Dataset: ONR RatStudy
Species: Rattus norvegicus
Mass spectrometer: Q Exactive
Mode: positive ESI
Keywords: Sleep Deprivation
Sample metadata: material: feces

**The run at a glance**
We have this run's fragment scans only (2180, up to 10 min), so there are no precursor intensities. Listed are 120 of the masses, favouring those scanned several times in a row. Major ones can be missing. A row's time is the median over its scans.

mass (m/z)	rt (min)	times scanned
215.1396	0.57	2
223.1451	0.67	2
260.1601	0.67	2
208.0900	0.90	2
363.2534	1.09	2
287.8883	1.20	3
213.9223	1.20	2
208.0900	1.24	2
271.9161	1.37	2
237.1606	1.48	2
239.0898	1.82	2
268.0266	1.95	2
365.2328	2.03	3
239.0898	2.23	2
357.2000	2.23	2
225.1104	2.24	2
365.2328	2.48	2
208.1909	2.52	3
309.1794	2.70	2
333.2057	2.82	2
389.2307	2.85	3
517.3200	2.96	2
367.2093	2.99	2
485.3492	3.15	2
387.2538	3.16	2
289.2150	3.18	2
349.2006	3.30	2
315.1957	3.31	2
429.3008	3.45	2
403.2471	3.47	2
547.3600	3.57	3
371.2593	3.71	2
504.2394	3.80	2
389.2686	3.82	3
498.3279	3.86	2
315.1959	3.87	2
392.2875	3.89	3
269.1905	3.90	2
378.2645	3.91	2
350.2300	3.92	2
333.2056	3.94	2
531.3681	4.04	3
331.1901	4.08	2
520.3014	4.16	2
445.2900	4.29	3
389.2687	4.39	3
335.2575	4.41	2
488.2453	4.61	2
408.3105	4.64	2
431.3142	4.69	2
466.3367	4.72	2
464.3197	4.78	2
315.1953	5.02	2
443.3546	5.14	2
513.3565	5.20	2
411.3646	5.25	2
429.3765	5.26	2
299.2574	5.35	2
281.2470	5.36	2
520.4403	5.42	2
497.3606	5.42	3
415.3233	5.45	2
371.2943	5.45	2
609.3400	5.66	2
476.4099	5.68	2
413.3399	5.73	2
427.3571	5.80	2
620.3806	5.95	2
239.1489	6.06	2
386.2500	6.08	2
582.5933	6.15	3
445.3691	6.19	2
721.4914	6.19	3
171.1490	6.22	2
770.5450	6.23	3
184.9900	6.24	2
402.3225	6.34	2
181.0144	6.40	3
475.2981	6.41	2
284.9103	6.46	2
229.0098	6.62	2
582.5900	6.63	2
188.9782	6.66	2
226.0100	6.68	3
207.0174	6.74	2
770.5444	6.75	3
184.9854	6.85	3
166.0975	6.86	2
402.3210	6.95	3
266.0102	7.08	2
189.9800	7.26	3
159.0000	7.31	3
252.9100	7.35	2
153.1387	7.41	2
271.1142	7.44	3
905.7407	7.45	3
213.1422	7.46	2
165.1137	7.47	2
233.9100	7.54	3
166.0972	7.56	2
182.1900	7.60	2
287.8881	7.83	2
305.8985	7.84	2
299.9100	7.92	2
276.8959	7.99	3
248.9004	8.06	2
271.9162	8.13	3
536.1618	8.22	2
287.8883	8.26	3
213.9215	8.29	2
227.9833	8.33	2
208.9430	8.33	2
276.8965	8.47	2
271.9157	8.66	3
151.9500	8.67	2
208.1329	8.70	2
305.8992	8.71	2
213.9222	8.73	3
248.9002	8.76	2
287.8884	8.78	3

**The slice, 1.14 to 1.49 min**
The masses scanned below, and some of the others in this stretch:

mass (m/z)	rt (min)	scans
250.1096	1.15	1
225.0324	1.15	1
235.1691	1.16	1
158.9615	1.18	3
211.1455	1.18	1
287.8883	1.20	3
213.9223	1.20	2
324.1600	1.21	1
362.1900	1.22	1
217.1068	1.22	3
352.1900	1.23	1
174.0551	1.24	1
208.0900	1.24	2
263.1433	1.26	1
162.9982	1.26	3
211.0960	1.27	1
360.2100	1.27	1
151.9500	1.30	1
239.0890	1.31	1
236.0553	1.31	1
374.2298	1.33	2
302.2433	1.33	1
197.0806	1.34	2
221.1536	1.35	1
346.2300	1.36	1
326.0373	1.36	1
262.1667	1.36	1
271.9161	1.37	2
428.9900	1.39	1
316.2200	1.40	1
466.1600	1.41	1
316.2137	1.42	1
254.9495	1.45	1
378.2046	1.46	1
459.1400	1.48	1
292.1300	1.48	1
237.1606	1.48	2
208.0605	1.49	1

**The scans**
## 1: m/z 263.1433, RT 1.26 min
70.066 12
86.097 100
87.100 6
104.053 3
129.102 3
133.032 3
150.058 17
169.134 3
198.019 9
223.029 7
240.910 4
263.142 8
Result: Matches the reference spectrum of H-Ile-Met-OH. Formula C11H22N2O3S, ion [M+H]+, structure CCC(C)C(N)C(=O)NC(CCSC)C(=O)O. The spectrum does not separate it from Leu-met (CSCCC(NC(=O)C(N)CC(C)C)C(=O)O). Compound class: Organic acids and derivatives / Carboxylic acids and derivatives.
Fragment ions:
  m/z 70.066 C4H8N+
  m/z 86.097 C5H12N+
  m/z 104.053 C4H10NS+
  m/z 129.102 C6H13N2O+
  m/z 133.032 C5H9O2S+
  m/z 150.058 C5H12NO2S+
  m/z 169.134 C9H17N2O+
  m/z 263.142 C11H23N2O3S+ (precursor)

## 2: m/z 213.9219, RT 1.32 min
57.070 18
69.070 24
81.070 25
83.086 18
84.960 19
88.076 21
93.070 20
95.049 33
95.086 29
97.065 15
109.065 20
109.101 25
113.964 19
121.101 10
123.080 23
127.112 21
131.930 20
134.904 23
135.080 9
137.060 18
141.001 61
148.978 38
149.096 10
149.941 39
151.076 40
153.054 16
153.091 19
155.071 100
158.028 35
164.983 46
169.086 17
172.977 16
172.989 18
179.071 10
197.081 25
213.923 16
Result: Formula: undetermined. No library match.

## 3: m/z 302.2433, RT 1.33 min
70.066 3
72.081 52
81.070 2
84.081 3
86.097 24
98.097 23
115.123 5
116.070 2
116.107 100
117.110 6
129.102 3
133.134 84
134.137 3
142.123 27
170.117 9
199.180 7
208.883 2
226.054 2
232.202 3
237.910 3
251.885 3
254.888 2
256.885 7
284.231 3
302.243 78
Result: Likely formula C15H31N3O3 ([M+H]+, ion C15H32N3O3+). Likely class: Carboxylic acids and derivatives.
Fragment ions:
  m/z 72.081 C4H10N+
  m/z 86.097 C5H12N+
  m/z 98.097 C6H12N+
  m/z 115.123 C6H15N2+
  m/z 116.107 C6H14NO+
  m/z 133.134 C6H17N2O+
  m/z 142.123 C8H16NO+
  m/z 170.117 C9H16NO2+
  m/z 199.180 C11H23N2O+
  m/z 302.243 C15H32N3O3+ (precursor)

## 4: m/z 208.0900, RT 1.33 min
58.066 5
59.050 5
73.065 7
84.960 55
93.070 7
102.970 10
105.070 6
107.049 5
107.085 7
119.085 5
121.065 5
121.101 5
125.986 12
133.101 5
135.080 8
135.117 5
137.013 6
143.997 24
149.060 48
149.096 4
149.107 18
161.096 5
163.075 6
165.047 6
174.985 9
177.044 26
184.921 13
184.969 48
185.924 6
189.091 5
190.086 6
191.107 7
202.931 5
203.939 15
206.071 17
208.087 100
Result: By mass alone: 149.107 C9H13N2+, 135.117 C10H15+, 133.101 C10H13+, 121.101 C9H13+, 119.085 C9H11+, 107.085 C8H11+, 105.070 C8H9+, 93.070 C7H9+. Formula: undetermined. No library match.

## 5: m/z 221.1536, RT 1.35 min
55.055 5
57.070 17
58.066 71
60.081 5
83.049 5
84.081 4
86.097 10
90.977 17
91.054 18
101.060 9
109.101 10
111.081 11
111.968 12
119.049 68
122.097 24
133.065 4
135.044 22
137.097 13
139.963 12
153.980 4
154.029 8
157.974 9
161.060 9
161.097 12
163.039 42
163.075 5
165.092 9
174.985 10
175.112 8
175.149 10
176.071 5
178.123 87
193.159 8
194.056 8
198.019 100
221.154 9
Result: Likely formula C14H20O2 ([M+H]+, ion C14H21O2+). Much of the strong signal is not assigned to this ion.

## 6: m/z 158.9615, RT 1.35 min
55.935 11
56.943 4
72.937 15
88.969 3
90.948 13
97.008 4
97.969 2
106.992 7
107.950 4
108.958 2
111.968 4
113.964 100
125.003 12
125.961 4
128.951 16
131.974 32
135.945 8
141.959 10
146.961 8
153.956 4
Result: Likely salt cluster ion.

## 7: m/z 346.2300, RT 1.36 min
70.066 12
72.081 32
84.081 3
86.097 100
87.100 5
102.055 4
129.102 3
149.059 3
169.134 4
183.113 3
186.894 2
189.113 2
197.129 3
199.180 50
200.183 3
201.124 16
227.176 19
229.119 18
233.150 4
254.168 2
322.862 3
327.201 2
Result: By mass alone: 86.097 C5H12N+, 72.081 C4H10N+, 70.066 C4H8N+. Possible markers: 86.097 (leucine or isoleucine immonium). Formula: undetermined. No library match.

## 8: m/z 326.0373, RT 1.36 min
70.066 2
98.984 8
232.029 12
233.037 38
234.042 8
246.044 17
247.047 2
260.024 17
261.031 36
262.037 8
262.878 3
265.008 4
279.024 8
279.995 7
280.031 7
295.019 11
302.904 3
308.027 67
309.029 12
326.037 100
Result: Likely Urothion, CSc1c(C(O)CO)sc2nc3nc(N)[nH]c(=O)c3nc12 (C11H11N5O3S2, [M+H]+). Likely class: Pteridines and derivatives.
Fragment ions:
  m/z 232.029 C9H6N5OS+
  m/z 246.044 C10H8N5OS+
  m/z 260.024 C10H6N5O2S+
  m/z 261.031 C10H7N5O2S+•
  m/z 279.024 C10H9N5OS2+•
  m/z 279.995 C9H6N5O2S2+
  m/z 280.031 C10H10N5OS2+
  m/z 295.019 C10H9N5O2S2+•
  m/z 308.027 C11H10N5O2S2+
  m/z 326.037 C11H12N5O3S2+ (precursor)
Possible structures for C11H11N5O3S2 [M+H]+ (probability):
  0.76 Urothion, CSc1c(C(O)CO)sc2nc3nc(N)[nH]c(=O)c3nc12
  0.24 something else

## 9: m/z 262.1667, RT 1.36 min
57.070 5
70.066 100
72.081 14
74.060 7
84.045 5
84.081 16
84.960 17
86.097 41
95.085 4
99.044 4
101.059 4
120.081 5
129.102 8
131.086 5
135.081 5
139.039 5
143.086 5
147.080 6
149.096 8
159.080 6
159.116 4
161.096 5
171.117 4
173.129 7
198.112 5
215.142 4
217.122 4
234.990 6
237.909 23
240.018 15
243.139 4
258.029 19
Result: By mass alone: 86.097 C5H12N+, 84.081 C5H10N+, 74.060 C3H8NO+, 72.081 C4H10N+, 70.066 C4H8N+, 57.070 C4H9+. Possible markers: 86.097 (leucine or isoleucine immonium), 84.081 (lysine or pipecolate immonium), 70.066 (proline immonium). Formula: undetermined. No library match.

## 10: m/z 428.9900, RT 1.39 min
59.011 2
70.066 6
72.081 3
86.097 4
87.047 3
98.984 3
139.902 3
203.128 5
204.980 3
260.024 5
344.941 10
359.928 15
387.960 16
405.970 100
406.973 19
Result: Likely inorganic or metal-containing ion.

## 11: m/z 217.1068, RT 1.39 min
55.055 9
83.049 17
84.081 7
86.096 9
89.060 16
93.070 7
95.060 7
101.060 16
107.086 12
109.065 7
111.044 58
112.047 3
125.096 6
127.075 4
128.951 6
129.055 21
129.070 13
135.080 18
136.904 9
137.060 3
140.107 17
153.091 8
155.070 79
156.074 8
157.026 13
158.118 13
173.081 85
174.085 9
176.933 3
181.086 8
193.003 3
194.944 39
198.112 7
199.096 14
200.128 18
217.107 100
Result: Mass differences fit H2O to 199.096, C6H10O5 to 55.055. By mass alone: 107.086 C8H11+, 95.060 C5H7N2+, 93.070 C7H9+, 89.060 C4H9O2+, 86.096 C5H12N+, 84.081 C5H10N+, 55.055 C4H7+. Possible markers: 89.060 (polyethylene glycol unit). Formula: undetermined. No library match.

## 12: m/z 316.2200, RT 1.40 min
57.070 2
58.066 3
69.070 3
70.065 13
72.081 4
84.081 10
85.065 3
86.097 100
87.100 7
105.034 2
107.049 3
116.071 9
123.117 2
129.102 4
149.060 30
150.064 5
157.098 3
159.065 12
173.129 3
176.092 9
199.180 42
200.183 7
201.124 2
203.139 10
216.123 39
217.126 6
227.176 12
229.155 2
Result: By mass alone: 116.071 C5H10NO2+, 86.097 C5H12N+, 84.081 C5H10N+, 70.065 C4H8N+. Possible markers: 86.097 (leucine or isoleucine immonium). Formula: undetermined. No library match.

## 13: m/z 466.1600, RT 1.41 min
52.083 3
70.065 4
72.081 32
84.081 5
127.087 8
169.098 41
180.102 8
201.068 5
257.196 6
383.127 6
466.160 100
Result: By mass alone: 84.081 C5H10N+, 72.081 C4H10N+, 70.065 C4H8N+. Formula: undetermined. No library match.

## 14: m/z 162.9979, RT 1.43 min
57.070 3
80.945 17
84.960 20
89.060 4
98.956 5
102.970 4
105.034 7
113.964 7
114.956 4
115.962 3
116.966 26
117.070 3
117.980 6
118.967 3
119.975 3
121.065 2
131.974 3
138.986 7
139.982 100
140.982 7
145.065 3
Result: Likely inorganic or metal-containing ion.

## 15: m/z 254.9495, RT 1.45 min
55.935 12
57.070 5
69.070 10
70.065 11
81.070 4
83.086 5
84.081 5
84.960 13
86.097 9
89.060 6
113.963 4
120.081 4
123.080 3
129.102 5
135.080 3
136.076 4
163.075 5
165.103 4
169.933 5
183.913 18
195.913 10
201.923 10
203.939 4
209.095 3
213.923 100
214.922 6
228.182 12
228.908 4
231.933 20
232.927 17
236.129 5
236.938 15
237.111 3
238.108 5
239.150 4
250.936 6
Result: Likely inorganic or metal-containing ion.

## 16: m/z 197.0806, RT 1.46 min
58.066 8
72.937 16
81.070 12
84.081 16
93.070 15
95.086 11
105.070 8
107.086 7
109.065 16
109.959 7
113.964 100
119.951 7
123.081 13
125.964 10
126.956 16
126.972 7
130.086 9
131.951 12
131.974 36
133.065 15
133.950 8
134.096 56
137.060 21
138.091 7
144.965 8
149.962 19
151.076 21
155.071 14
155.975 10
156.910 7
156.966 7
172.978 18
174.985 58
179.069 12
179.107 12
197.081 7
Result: Mass differences fit C2H2O to 155.071, CH2O2 to 151.076, C2H4O2 to 137.060, CH2O2 + H2O to 133.065. By mass alone: 134.096 C9H12N+, 107.086 C8H11+, 105.070 C8H9+, 95.086 C7H11+, 93.070 C7H9+, 81.070 C6H9+, 58.066 C3H8N+. Formula: undetermined. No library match.

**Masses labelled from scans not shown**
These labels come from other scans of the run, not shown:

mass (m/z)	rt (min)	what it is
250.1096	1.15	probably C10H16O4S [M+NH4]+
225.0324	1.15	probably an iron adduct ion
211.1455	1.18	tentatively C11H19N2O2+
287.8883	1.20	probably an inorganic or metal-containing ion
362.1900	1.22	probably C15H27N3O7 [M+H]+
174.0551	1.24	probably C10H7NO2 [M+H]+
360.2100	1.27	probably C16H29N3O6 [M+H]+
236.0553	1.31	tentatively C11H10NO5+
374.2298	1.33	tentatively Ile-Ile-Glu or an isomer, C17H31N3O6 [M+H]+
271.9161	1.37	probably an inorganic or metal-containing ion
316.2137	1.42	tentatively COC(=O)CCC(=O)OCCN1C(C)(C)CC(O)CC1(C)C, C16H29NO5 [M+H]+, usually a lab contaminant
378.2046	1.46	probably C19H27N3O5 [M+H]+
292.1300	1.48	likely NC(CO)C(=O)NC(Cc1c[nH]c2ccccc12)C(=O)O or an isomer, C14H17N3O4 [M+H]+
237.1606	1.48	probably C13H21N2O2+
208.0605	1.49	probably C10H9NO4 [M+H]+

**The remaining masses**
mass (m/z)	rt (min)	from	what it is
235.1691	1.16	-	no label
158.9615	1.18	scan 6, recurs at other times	probably a salt cluster ion (perhaps background, or a peak's tail)
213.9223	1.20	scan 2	no label
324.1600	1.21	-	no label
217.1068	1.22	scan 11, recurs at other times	no label (perhaps background, or a peak's tail)
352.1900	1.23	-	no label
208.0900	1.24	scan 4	no label
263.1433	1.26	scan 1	putatively H-Ile-Met-OH or an isomer, C11H22N2O3S [M+H]+
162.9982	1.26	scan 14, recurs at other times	probably an inorganic or metal-containing ion (perhaps background, or a peak's tail)
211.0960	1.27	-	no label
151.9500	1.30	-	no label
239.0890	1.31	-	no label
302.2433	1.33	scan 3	probably C15H31N3O3 [M+H]+
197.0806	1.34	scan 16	no label
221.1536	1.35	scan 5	probably C14H20O2 [M+H]+ (the spectrum may be mixed)
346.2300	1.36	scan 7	no label
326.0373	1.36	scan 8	likely Urothion, C11H11N5O3S2 [M+H]+
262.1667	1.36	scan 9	no label
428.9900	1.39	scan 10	probably an inorganic or metal-containing ion
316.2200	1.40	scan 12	no label
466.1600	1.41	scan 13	no label
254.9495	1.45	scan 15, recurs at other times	probably an inorganic or metal-containing ion (perhaps background, or a peak's tail)
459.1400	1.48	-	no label